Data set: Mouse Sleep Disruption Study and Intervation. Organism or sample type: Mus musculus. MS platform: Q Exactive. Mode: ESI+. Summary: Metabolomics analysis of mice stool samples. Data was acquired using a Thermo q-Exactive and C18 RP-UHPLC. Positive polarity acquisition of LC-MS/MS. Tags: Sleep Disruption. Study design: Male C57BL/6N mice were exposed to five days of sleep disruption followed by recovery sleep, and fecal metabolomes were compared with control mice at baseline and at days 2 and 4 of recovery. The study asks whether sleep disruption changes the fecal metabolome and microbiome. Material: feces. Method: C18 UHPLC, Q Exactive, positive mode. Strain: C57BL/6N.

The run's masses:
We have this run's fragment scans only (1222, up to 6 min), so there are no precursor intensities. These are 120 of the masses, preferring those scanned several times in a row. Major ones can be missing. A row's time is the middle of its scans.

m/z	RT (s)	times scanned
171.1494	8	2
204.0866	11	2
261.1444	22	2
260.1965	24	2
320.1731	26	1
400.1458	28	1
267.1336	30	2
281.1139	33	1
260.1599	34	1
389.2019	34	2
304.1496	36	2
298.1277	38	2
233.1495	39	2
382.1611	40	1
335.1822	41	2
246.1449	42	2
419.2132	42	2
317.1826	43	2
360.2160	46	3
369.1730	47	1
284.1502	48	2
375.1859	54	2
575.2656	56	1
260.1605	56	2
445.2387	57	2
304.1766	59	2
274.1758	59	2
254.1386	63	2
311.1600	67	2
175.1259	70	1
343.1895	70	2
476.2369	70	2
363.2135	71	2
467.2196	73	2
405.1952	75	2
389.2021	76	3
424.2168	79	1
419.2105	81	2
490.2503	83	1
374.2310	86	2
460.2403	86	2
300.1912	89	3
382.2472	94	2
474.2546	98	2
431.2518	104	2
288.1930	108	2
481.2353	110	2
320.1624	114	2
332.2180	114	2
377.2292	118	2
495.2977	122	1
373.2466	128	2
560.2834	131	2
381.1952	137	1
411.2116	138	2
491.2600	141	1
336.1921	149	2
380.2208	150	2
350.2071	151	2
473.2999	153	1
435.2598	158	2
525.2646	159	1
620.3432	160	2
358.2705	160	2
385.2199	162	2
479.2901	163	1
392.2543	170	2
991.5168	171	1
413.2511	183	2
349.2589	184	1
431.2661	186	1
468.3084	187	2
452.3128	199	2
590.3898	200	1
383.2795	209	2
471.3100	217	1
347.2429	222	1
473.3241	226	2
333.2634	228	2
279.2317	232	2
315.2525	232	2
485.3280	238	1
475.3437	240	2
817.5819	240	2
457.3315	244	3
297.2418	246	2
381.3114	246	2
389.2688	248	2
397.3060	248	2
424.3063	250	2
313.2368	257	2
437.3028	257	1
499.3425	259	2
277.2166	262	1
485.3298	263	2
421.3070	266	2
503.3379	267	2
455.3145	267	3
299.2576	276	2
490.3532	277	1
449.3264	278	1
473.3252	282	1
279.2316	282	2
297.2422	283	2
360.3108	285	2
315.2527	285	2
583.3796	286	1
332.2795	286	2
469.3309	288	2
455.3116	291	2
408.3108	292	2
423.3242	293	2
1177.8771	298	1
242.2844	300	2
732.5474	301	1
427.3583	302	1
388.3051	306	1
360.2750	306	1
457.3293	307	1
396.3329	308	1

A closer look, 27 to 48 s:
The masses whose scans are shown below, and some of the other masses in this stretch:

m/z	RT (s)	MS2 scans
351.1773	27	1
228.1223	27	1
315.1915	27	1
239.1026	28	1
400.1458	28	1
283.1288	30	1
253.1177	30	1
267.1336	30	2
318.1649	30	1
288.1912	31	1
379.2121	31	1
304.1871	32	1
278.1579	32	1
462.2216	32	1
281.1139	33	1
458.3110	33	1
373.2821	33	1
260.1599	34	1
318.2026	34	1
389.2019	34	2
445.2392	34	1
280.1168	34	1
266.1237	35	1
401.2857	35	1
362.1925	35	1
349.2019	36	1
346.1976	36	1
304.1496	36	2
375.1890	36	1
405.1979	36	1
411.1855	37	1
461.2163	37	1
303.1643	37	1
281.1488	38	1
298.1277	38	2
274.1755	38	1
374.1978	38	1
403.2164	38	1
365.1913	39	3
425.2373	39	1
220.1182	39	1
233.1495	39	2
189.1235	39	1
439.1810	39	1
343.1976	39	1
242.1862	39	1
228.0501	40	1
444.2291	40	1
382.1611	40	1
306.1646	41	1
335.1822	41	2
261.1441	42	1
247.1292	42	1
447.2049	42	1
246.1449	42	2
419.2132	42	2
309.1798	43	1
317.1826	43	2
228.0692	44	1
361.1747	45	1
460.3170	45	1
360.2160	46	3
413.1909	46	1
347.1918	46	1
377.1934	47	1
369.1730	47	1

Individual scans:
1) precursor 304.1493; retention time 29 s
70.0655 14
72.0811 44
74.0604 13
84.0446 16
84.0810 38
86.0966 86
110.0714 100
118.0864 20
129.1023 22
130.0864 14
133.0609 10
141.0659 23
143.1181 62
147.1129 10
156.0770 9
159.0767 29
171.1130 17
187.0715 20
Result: C12H22N3O6+; most likely C12H21N3O6 as [M+H]+. No structure assigned.
Annotated peaks: 187.0715 C7H11N2O4+; 171.1130 C8H15N2O2+; 159.0767 C6H11N2O3+; 156.0770 C6H10N3O2+; 147.1129 C6H15N2O2+; 143.1181 C7H15N2O+; 141.0659 C6H9N2O2+; 133.0609 C4H9N2O3+; 118.0864 C5H12NO2+; 110.0714 C5H8N3+; 86.0966 C5H12N+; 84.0810 C5H10N+; 84.0446 C4H6NO+; 74.0604 C3H8NO+; 72.0811 C4H10N+; 70.0655 C4H8N+

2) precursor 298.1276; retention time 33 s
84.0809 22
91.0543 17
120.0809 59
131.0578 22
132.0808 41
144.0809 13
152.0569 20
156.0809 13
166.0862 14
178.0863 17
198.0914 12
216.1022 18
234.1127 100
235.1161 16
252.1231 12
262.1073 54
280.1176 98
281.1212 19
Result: C14H20NO6+; most likely C14H19NO6 as [M+H]+. No structure assigned. Likely class: Carboxylic acids and derivatives.
Chance of each structure for C14H19NO6 [M+H]+: O=C(O)C(Cc1ccccc1)NCC1(O)OCC(O)C1O 24%; O=C(O)C(Cc1ccccc1)NCC(=O)C(O)C(O)CO 19%; something else 57%
Annotated peaks: 280.1176 C14H18NO5+; 262.1073 C14H16NO4+; 252.1231 C13H18NO4+; 234.1127 C13H16NO3+; 216.1022 C13H14NO2+; 198.0914 C13H12NO+; 178.0863 C10H12NO2+; 166.0862 C9H12NO2+; 156.0809 C11H10N+; 144.0809 C10H10N+; 132.0808 C9H10N+; 91.0543 C7H7+; 84.0809 C5H10N+

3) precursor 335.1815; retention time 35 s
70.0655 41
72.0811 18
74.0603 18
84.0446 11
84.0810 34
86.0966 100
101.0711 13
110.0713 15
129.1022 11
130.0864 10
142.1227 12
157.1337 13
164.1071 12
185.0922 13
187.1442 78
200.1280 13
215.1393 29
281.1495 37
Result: C14H27N2O7+ fits the precursor's mass; [M+H]+ of C14H26N2O7. Structure not assigned.
Annotated peaks: 281.1495 C14H21N2O4+; 215.1393 C10H19N2O3+; 200.1280 C10H18NO3+; 187.1442 C9H19N2O2+; 185.0922 C8H13N2O3+; 164.1071 C10H14NO+; 157.1337 C8H17N2O+; 142.1227 C8H16NO+; 101.0711 C4H9N2O+; 86.0966 C5H12N+; 84.0810 C5H10N+; 84.0446 C4H6NO+; 74.0603 C3H8NO+; 72.0811 C4H10N+; 70.0655 C4H8N+

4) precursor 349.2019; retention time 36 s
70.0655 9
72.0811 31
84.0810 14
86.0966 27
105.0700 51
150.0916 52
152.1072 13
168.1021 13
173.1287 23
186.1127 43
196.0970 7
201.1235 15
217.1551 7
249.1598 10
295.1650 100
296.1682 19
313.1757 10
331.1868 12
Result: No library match. No confident formula. Small ions: 150.0916 C9H12NO+, 105.0700 C8H9+, 86.0966 C5H12N+, 84.0810 C5H10N+, 72.0811 C4H10N+, 70.0655 C4H8N+.

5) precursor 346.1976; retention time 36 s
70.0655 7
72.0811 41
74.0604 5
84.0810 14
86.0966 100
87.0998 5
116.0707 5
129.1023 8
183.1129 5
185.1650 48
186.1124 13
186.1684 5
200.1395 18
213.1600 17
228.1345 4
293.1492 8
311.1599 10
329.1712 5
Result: C15H28N3O6+; most likely C15H27N3O6 as [M+H]+. No structure assigned. Likely class: Polypeptides.
Chance of each structure for C15H27N3O6 [M+H]+: Val-Leu-Asp, CC(C)CC(NC(=O)C(N)C(C)C)C(=O)NC(CC(=O)O)C(=O)O 11%; Val-Ile-Asp, CCC(C)C(NC(=O)C(N)C(C)C)C(=O)NC(CC(=O)O)C(=O)O 5%; Leu-Val-Asp, CC(C)CC(N)C(=O)NC(C(=O)NC(CC(=O)O)C(=O)O)C(C)C 3%; something else 81%
Annotated peaks: 329.1712 C15H25N2O6+; 311.1599 C15H23N2O5+; 293.1492 C15H21N2O4+; 228.1345 C10H18N3O3+; 213.1600 C11H21N2O2+; 200.1395 C9H18N3O2+; 186.1124 C9H16NO3+; 185.1650 C10H21N2O+; 183.1129 C9H15N2O2+; 116.0707 C5H10NO2+; 86.0966 C5H12N+; 84.0810 C5H10N+; 74.0604 C3H8NO+; 72.0811 C4H10N+; 70.0655 C4H8N+

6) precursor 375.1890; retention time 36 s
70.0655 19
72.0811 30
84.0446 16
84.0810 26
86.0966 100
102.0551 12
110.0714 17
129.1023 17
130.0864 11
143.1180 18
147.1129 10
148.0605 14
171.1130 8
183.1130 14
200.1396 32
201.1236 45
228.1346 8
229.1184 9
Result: C15H27N4O7+; most likely C15H26N4O7 as [M+H]+. No structure assigned. Likely class: Polypeptides.
Annotated peaks: 229.1184 C10H17N2O4+; 228.1346 C10H18N3O3+; 201.1236 C9H17N2O3+; 200.1396 C9H18N3O2+; 183.1130 C9H15N2O2+; 171.1130 C8H15N2O2+; 148.0605 C5H10NO4+; 147.1129 C6H15N2O2+; 143.1180 C7H15N2O+; 110.0714 C5H8N3+; 102.0551 C4H8NO2+; 86.0966 C5H12N+; 84.0810 C5H10N+; 84.0446 C4H6NO+; 72.0811 C4H10N+; 70.0655 C4H8N+

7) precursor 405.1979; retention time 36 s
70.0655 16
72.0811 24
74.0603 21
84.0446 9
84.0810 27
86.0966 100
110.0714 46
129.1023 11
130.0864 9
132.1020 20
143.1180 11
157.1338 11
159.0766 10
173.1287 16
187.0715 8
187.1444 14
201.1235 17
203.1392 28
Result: C16H29N4O8+; most likely C16H28N4O8 as [M+H]+. No structure assigned. Likely class: Polypeptides.
Annotated peaks: 203.1392 C9H19N2O3+; 201.1235 C9H17N2O3+; 187.1444 C9H19N2O2+; 187.0715 C7H11N2O4+; 173.1287 C8H17N2O2+; 159.0766 C6H11N2O3+; 157.1338 C8H17N2O+; 143.1180 C7H15N2O+; 132.1020 C6H14NO2+; 110.0714 C5H8N3+; 86.0966 C5H12N+; 84.0810 C5H10N+; 84.0446 C4H6NO+; 74.0603 C3H8NO+; 72.0811 C4H10N+; 70.0655 C4H8N+

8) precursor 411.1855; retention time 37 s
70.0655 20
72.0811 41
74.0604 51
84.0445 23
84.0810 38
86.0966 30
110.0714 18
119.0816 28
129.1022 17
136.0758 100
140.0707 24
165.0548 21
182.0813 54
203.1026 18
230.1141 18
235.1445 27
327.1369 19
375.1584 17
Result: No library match. No confident formula. Small ions: 119.0816 C4H11N2O2+, 86.0966 C5H12N+, 84.0810 C5H10N+, 84.0445 C4H6NO+, 74.0604 C3H8NO+, 72.0811 C4H10N+, 70.0655 C4H8N+.

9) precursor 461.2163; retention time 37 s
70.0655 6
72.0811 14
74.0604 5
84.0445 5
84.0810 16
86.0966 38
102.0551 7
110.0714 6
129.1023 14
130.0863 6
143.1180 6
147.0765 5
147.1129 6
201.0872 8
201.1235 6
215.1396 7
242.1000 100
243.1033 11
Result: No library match. No confident formula. Small ions: 147.1129 C6H15N2O2+, 147.0765 C5H11N2O3+, 102.0551 C4H8NO2+, 86.0966 C5H12N+, 84.0810 C5H10N+, 84.0445 C4H6NO+, 74.0604 C3H8NO+, 72.0811 C4H10N+, 70.0655 C4H8N+.

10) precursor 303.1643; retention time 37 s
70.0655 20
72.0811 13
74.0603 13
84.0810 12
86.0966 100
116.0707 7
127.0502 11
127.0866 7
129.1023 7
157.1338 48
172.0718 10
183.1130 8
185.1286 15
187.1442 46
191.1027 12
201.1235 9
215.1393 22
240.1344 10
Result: C12H23N4O5+; most likely C12H22N4O5 as [M+H]+. No structure assigned.
Annotated peaks: 240.1344 C11H18N3O3+; 215.1393 C10H19N2O3+; 201.1235 C9H17N2O3+; 191.1027 C7H15N2O4+; 187.1442 C9H19N2O2+; 185.1286 C9H17N2O2+; 183.1130 C9H15N2O2+; 172.0718 C6H10N3O3+; 157.1338 C8H17N2O+; 127.0866 C6H11N2O+; 127.0502 C5H7N2O2+; 116.0707 C5H10NO2+; 86.0966 C5H12N+; 84.0810 C5H10N+; 74.0603 C3H8NO+; 72.0811 C4H10N+; 70.0655 C4H8N+

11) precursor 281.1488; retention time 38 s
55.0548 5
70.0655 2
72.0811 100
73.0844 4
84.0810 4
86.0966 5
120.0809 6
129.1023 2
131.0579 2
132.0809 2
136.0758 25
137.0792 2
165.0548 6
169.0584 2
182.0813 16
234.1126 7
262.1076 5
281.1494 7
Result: [M+H]+ of C14H20N2O4. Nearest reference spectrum Val-Tyr, CC(C)C(N)C(=O)NC(Cc1ccc(O)cc1)C(=O)O; the fit is partial, so an isomer is as likely. Belongs to Carboxylic acids and derivatives.
Annotated peaks: 281.1494 C14H21N2O4+ precursor; 182.0813 C9H12NO3+; 165.0548 C9H9O3+; 136.0758 C8H10NO+; 72.0811 C4H10N+; 55.0548 C4H7+

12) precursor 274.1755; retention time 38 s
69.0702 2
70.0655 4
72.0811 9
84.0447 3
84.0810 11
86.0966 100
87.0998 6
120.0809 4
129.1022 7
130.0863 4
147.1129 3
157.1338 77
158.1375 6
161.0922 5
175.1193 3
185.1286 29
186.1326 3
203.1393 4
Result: C12H24N3O4+; most likely C12H23N3O4 as [M+H]+. No structure assigned. Likely class: Polypeptides.
Chance of each structure for C12H23N3O4 [M+H]+: Ile-Ala-Ala, CCC(C)C(N)C(=O)NC(C)C(=O)NC(C)C(=O)O 15%; Leu-Ala-Ala, CC(C)CC(N)C(=O)NC(C)C(=O)NC(C)C(=O)O 11%; something else 74%
Annotated peaks: 185.1286 C9H17N2O2+; 161.0922 C6H13N2O3+; 157.1338 C8H17N2O+; 86.0966 C5H12N+; 84.0810 C5H10N+; 72.0811 C4H10N+; 70.0655 C4H8N+

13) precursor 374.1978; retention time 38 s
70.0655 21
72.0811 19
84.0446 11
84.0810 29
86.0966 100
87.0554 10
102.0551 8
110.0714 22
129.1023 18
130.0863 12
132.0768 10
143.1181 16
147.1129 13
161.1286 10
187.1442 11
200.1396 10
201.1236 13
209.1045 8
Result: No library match. No confident formula. Small ions: 147.1129 C6H15N2O2+, 143.1181 C7H15N2O+, 102.0551 C4H8NO2+, 87.0554 C3H7N2O+, 86.0966 C5H12N+, 84.0810 C5H10N+, 84.0446 C4H6NO+, 72.0811 C4H10N+, 70.0655 C4H8N+.

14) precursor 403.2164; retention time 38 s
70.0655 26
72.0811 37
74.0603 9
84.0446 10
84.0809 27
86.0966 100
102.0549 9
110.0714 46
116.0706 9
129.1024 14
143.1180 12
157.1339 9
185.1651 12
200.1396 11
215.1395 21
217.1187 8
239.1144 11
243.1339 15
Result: C17H31N4O7+; most likely C17H30N4O7 as [M+H]+. No structure assigned.
Annotated peaks: 243.1339 C11H19N2O4+; 239.1144 C10H15N4O3+; 217.1187 C9H17N2O4+; 215.1395 C10H19N2O3+; 200.1396 C9H18N3O2+; 185.1651 C10H21N2O+; 157.1339 C8H17N2O+; 143.1180 C7H15N2O+; 116.0706 C5H10NO2+; 110.0714 C5H8N3+; 102.0549 C4H8NO2+; 86.0966 C5H12N+; 84.0809 C5H10N+; 84.0446 C4H6NO+; 74.0603 C3H8NO+; 72.0811 C4H10N+; 70.0655 C4H8N+

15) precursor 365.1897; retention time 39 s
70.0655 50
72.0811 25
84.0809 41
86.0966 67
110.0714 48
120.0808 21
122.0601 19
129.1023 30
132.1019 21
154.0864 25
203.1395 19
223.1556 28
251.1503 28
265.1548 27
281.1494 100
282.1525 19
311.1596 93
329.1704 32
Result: C15H29N2O8+; most likely C15H28N2O8 as [M+H]+. No structure assigned.
Annotated peaks: 329.1704 C15H25N2O6+; 311.1596 C15H23N2O5+; 281.1494 C14H21N2O4+; 265.1548 C14H21N2O3+; 251.1503 C11H23O6+; 223.1556 C13H21NO2+•; 203.1395 C9H19N2O3+; 154.0864 C8H12NO2+; 132.1019 C6H14NO2+; 122.0601 C7H8NO+; 86.0966 C5H12N+; 84.0809 C5H10N+; 72.0811 C4H10N+; 70.0655 C4H8N+

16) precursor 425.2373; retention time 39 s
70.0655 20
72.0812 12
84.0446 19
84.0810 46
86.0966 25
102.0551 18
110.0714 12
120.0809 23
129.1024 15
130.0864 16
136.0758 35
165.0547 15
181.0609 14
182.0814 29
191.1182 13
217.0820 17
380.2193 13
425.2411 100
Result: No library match. No confident formula. Small ions: 102.0551 C4H8NO2+, 86.0966 C5H12N+, 84.0810 C5H10N+, 84.0446 C4H6NO+, 72.0812 C4H10N+, 70.0655 C4H8N+.

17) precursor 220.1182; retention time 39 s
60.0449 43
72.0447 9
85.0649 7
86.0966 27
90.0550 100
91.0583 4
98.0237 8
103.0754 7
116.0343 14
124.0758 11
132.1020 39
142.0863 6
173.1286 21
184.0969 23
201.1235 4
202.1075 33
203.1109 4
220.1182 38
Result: C9H17NO5, [M+H]+: pantothenic acid or an isomer (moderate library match). CC(C)(CO)C(O)C(=O)NCCC(=O)O. Compound class: Organic oxygen compounds / Organooxygen compounds.
Annotated peaks: 220.1182 C9H18NO5+ precursor; 202.1075 C9H16NO4+; 184.0969 C9H14NO3+; 142.0863 C7H12NO2+; 124.0758 C7H10NO+; 116.0343 C4H6NO3+; 103.0754 C5H11O2+; 98.0237 C4H4NO2+; 90.0550 C3H8NO2+; 86.0966 C5H12N+; 85.0649 C5H9O+; 72.0447 C3H6NO+

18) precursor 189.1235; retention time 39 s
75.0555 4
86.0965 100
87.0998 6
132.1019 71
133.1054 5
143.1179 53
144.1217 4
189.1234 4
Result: C8H17N2O3+; most likely C8H16N2O3 as [M+H]+. No structure assigned. Likely class: Carboxylic acids and derivatives.
Chance of each structure for C8H16N2O3 [M+H]+: Gly-Ile, CCC(C)C(NC(=O)CN)C(=O)O 16%; Gly-Leu, CC(C)CC(NC(=O)CN)C(=O)O 12%; something else 72%
Annotated peaks: 189.1234 C8H17N2O3+ precursor; 143.1179 C7H15N2O+; 132.1019 C6H14NO2+; 86.0965 C5H12N+

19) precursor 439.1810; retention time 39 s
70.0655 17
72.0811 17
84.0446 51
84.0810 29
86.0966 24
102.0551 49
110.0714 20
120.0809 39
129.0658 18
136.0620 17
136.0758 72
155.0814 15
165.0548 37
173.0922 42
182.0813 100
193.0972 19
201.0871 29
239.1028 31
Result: C19H27N4O8+; most likely C19H26N4O8 as [M+H]+. No structure assigned.
Annotated peaks: 239.1028 C11H15N2O4+; 201.0871 C8H13N2O4+; 193.0972 C10H13N2O2+; 182.0813 C9H12NO3+; 173.0922 C7H13N2O3+; 165.0548 C9H9O3+; 155.0814 C7H11N2O2+; 136.0758 C8H10NO+; 129.0658 C5H9N2O2+; 110.0714 C5H8N3+; 102.0551 C4H8NO2+; 86.0966 C5H12N+; 84.0810 C5H10N+; 84.0446 C4H6NO+; 72.0811 C4H10N+; 70.0655 C4H8N+

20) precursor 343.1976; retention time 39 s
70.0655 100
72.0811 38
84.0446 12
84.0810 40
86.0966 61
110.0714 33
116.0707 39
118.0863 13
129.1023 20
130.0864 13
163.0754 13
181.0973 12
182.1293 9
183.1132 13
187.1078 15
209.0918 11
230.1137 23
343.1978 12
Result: Tentatively Leu-Asn-Pro, CC(C)CC(N)C(=O)NC(CC(N)=O)C(=O)N1CCCC1C(=O)O or a related isomer (C15H26N4O5, [M+H]+).
Chance of each structure for C15H26N4O5 [M+H]+: Leu-Asn-Pro, CC(C)CC(N)C(=O)NC(CC(N)=O)C(=O)N1CCCC1C(=O)O 12%; Ile-Asn-Pro, CCC(C)C(N)C(=O)NC(CC(N)=O)C(=O)N1CCCC1C(=O)O 6%; something else 82%
Annotated peaks: 343.1978 C15H27N4O5+ precursor; 230.1137 C9H16N3O4+; 209.0918 C10H13N2O3+; 187.1078 C8H15N2O3+; 183.1132 C9H15N2O2+; 182.1293 C9H16N3O+; 181.0973 C9H13N2O2+; 163.0754 C10H11O2+; 118.0863 C5H12NO2+; 116.0707 C5H10NO2+; 110.0714 C5H8N3+; 86.0966 C5H12N+; 84.0810 C5H10N+; 84.0446 C4H6NO+; 72.0811 C4H10N+; 70.0655 C4H8N+

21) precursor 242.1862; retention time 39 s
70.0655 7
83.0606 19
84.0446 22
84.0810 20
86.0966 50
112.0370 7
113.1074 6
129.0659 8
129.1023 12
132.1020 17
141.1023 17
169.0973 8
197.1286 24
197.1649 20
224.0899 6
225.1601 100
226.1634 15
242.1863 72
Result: Tentative composition C12H24N3O2+.
Chance of each structure for C12H23N3O2 [M+H]+: 3-(4-aminobutyl)-6-(2-methylpropyl)piperazine-2,5-dione, CC(C)CC1NC(=O)C(CCCCN)NC1=O 28%; 3-(4-aminobutyl)-6-[(2S)-butan-2-yl]piperazine-2,5-dione, CCC(C)C1NC(=O)C(CCCCN)NC1=O (in silico) 4%; something else 68%
Annotated peaks: 242.1863 C12H24N3O2+ precursor; 225.1601 C12H21N2O2+; 197.1649 C11H21N2O+; 197.1286 C10H17N2O2+; 169.0973 C8H13N2O2+; 141.1023 C7H13N2O+; 132.1020 C6H14NO2+; 129.0659 C5H9N2O2+; 113.1074 C6H13N2+; 86.0966 C5H12N+; 84.0810 C5H10N+; 84.0446 C4H6NO+; 83.0606 C4H7N2+; 70.0655 C4H8N+

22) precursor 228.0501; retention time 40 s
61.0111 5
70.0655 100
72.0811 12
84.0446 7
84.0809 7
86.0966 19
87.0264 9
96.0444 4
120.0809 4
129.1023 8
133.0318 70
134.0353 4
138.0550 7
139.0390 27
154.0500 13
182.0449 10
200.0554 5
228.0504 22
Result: Ion formula C9H10NO6+; adduct and structure open.

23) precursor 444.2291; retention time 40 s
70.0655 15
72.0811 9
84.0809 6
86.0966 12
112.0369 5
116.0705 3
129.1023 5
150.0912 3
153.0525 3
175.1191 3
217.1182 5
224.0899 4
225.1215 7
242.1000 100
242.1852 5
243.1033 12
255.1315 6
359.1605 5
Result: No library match. No confident formula. Small ions: 86.0966 C5H12N+, 84.0809 C5H10N+, 72.0811 C4H10N+, 70.0655 C4H8N+.

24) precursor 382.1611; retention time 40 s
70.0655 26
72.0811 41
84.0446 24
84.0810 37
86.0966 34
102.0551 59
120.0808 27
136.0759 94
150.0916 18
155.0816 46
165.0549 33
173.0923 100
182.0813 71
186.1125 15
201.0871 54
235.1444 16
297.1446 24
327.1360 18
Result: Tentatively Ala-Glu-Tyr, CC(N)C(=O)NC(CCC(=O)O)C(=O)NC(Cc1ccc(O)cc1)C(=O)O or a related isomer (C17H23N3O7, [M+H]+).
Chance of each structure for C17H23N3O7 [M+H]+: Ala-Glu-Tyr, CC(N)C(=O)NC(CCC(=O)O)C(=O)NC(Cc1ccc(O)cc1)C(=O)O 11%; something else 89%
Annotated peaks: 297.1446 C14H21N2O5+; 235.1444 C13H19N2O2+; 201.0871 C8H13N2O4+; 186.1125 C9H16NO3+; 182.0813 C9H12NO3+; 173.0923 C7H13N2O3+; 165.0549 C9H9O3+; 155.0816 C7H11N2O2+; 150.0916 C9H12NO+; 136.0759 C8H10NO+; 102.0551 C4H8NO2+; 86.0966 C5H12N+; 84.0810 C5H10N+; 84.0446 C4H6NO+; 72.0811 C4H10N+; 70.0655 C4H8N+

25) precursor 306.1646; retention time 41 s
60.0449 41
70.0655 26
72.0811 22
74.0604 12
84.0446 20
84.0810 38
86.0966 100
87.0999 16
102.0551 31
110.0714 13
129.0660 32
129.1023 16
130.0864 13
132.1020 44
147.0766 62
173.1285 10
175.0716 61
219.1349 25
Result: Tentatively Ser-Ser-Ile, CCC(C)C(NC(=O)C(CO)NC(=O)C(N)CO)C(=O)O or a related isomer (C12H23N3O6, [M+H]+). Likely class: Polypeptides.
Annotated peaks: 219.1349 C9H19N2O4+; 175.0716 C6H11N2O4+; 173.1285 C8H17N2O2+; 147.0766 C5H11N2O3+; 132.1020 C6H14NO2+; 129.0660 C5H9N2O2+; 110.0714 C5H8N3+; 102.0551 C4H8NO2+; 86.0966 C5H12N+; 84.0810 C5H10N+; 84.0446 C4H6NO+; 74.0604 C3H8NO+; 72.0811 C4H10N+; 70.0655 C4H8N+; 60.0449 C2H6NO+

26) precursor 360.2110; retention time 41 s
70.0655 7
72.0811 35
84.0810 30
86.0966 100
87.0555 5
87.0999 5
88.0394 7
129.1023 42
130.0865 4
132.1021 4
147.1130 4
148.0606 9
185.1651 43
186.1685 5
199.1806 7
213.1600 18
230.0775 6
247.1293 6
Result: C16H30N3O6+; most likely C16H29N3O6 as [M+H]+. No structure assigned. Likely class: Polypeptides.
Chance of each structure for C16H29N3O6 [M+H]+: Val-Ile-Glu, CCC(C)C(NC(=O)C(N)C(C)C)C(=O)NC(CCC(=O)O)C(=O)O 6%; Leu-Val-Glu, CC(C)CC(N)C(=O)NC(C(=O)NC(CCC(=O)O)C(=O)O)C(C)C 4%; Ile-Val-Glu, CCC(C)C(N)C(=O)NC(C(=O)NC(CCC(=O)O)C(=O)O)C(C)C 4%; something else 86%
Annotated peaks: 247.1293 C10H19N2O5+; 230.0775 C8H12N3O5+; 213.1600 C11H21N2O2+; 199.1806 C11H23N2O+; 185.1651 C10H21N2O+; 148.0606 C5H10NO4+; 132.1021 C6H14NO2+; 88.0394 C3H6NO2+; 87.0555 C3H7N2O+; 86.0966 C5H12N+; 84.0810 C5H10N+; 72.0811 C4H10N+; 70.0655 C4H8N+

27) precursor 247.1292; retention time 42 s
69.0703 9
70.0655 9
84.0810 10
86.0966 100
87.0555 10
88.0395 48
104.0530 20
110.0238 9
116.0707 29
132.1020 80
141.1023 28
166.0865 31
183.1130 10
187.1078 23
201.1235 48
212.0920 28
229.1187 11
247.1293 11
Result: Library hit: aspartylleucine; C10H18N2O5; [M+H]+; CC(C)CC(NC(=O)C(N)CC(=O)O)C(=O)O. Regioisomers cannot be ruled out by MS2. Class: Organic acids and derivatives / Carboxylic acids and derivatives.
Annotated peaks: 247.1293 C10H19N2O5+ precursor; 229.1187 C10H17N2O4+; 212.0920 C10H14NO4+; 201.1235 C9H17N2O3+; 187.1078 C8H15N2O3+; 183.1130 C9H15N2O2+; 166.0865 C9H12NO2+; 141.1023 C7H13N2O+; 132.1020 C6H14NO2+; 116.0707 C5H10NO2+; 110.0238 C5H4NO2+; 88.0395 C3H6NO2+; 87.0555 C3H7N2O+; 86.0966 C5H12N+; 84.0810 C5H10N+; 70.0655 C4H8N+; 69.0703 C5H9+

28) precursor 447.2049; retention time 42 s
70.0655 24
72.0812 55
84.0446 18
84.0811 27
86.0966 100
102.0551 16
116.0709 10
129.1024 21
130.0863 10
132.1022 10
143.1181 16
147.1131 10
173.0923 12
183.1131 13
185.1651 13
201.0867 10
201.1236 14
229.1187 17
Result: C18H31N4O9+; most likely C18H30N4O9 as [M+H]+. No structure assigned.
Annotated peaks: 229.1187 C10H17N2O4+; 201.1236 C9H17N2O3+; 201.0867 C8H13N2O4+; 185.1651 C10H21N2O+; 183.1131 C9H15N2O2+; 173.0923 C7H13N2O3+; 147.1131 C6H15N2O2+; 143.1181 C7H15N2O+; 132.1022 C6H14NO2+; 116.0709 C5H10NO2+; 102.0551 C4H8NO2+; 86.0966 C5H12N+; 84.0811 C5H10N+; 84.0446 C4H6NO+; 72.0812 C4H10N+; 70.0655 C4H8N+

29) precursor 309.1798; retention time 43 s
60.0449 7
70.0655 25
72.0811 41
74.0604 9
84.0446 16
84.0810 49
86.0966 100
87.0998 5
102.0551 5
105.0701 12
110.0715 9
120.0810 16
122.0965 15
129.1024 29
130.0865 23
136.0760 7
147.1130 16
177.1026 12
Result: C16H25N2O4+; most likely C16H24N2O4 as [M+H]+. No structure assigned.
Annotated peaks: 177.1026 C10H13N2O+; 147.1130 C6H15N2O2+; 136.0760 C8H10NO+; 122.0965 C8H12N+; 105.0701 C8H9+; 102.0551 C4H8NO2+; 86.0966 C5H12N+; 84.0810 C5H10N+; 84.0446 C4H6NO+; 74.0604 C3H8NO+; 72.0811 C4H10N+; 70.0655 C4H8N+; 60.0449 C2H6NO+

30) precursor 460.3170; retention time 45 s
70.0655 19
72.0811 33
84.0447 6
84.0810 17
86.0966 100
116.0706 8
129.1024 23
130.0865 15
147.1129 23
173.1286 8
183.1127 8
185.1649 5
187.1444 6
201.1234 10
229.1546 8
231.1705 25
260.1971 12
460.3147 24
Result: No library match. Ranked ion formulas (unconfirmed): C26H42N3O4+, score 0.68. The first would be C26H41N3O4 as [M+H]+. Under C26H42N3O4+: assigned product ions: 260.1971 C12H26N3O3+, 231.1705 C11H23N2O3+, 229.1546 C11H21N2O3+, 201.1234 C9H17N2O3+, 187.1444 C9H19N2O2+, 185.1649 C10H21N2O+, 183.1127 C9H15N2O2+, 173.1286 C8H17N2O2+, 147.1129 C6H15N2O2+, 116.0706 C5H10NO2+, 86.0966 C5H12N+, 84.0810 C5H10N+, 84.0447 C4H6NO+, 72.0811 C4H10N+, 70.0655 C4H8N+.

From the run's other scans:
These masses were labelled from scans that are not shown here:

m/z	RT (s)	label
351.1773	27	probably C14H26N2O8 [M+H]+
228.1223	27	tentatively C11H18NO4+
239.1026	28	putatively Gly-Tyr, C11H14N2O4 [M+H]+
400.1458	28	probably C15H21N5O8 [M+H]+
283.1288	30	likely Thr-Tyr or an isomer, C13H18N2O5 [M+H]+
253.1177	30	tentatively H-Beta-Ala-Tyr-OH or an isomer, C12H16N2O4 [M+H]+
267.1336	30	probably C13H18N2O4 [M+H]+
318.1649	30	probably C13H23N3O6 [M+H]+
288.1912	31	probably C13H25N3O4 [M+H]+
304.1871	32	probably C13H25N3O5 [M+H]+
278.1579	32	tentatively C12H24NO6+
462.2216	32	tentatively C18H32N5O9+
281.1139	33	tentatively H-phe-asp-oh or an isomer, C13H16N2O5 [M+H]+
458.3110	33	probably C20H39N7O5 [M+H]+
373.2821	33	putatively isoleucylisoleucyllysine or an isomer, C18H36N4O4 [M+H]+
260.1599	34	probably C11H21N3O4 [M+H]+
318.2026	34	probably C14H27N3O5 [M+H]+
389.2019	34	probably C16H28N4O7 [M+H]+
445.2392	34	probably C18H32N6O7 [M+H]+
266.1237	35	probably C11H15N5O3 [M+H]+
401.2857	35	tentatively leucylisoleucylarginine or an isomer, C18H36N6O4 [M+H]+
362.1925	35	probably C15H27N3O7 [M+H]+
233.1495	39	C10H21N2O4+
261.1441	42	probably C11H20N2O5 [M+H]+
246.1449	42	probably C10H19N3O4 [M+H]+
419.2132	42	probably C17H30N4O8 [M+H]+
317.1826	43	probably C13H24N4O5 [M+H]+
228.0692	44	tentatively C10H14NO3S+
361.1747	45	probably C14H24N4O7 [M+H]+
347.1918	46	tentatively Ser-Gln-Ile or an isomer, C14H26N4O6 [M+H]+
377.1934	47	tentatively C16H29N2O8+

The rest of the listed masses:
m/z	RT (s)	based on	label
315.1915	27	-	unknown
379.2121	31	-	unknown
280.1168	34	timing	probably [M+H-H2O]+ of the molecule that gives 298.1277 (C14H19NO6)
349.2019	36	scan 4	unknown
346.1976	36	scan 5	probably C15H27N3O6 [M+H]+
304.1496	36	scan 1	probably C12H21N3O6 [M+H]+
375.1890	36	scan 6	probably C15H26N4O7 [M+H]+
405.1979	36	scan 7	probably C16H28N4O8 [M+H]+
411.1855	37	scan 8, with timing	probably [M+Na]+ of the molecule that gives 389.2019 (C16H28N4O7)
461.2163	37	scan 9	unknown
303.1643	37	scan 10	probably C12H22N4O5 [M+H]+
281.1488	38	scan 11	tentatively Val-Tyr or an isomer, C14H20N2O4 [M+H]+
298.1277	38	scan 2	probably C14H19NO6 [M+H]+
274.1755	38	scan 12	probably C12H23N3O4 [M+H]+
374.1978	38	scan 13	unknown
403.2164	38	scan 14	probably C17H30N4O7 [M+H]+
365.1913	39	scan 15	probably C15H28N2O8 [M+H]+
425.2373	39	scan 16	unknown
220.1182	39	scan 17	tentatively pantothenic acid or an isomer, C9H17NO5 [M+H]+
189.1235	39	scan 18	probably C8H16N2O3 [M+H]+
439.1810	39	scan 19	probably C19H26N4O8 [M+H]+
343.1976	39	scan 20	tentatively Leu-Asn-Pro or an isomer, C15H26N4O5 [M+H]+
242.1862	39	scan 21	tentatively C12H24N3O2+
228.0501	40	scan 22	probably C9H10NO6+
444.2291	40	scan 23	unknown
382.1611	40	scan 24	tentatively Ala-Glu-Tyr or an isomer, C17H23N3O7 [M+H]+
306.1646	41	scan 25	tentatively Ser-Ser-Ile or an isomer, C12H23N3O6 [M+H]+
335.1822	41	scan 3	probably C14H26N2O7 [M+H]+
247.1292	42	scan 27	putatively aspartylleucine or an isomer, C10H18N2O5 [M+H]+
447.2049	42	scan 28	probably C18H30N4O9 [M+H]+
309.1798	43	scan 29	probably C16H24N2O4 [M+H]+
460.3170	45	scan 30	unknown
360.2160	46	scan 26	probably C16H29N3O6 [M+H]+
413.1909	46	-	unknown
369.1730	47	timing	probably [M+Na]+ of the molecule that gives 347.1918 (tentatively Ser-Gln-Ile or an isomer)

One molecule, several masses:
- At 34 s, 2 masses probably come from one molecule, C16H28N4O7: 389.2019 [M+H]+ and 411.1855 [M+Na]+.
- At 38 s, 2 masses probably come from one molecule, C14H19NO6: 298.1277 [M+H]+ and 280.1168 [M+H-H2O]+.
- At 46 s, 2 masses probably come from one molecule, tentatively Ser-Gln-Ile or an isomer (C14H26N4O6): 347.1918 [M+H]+ and 369.1730 [M+Na]+.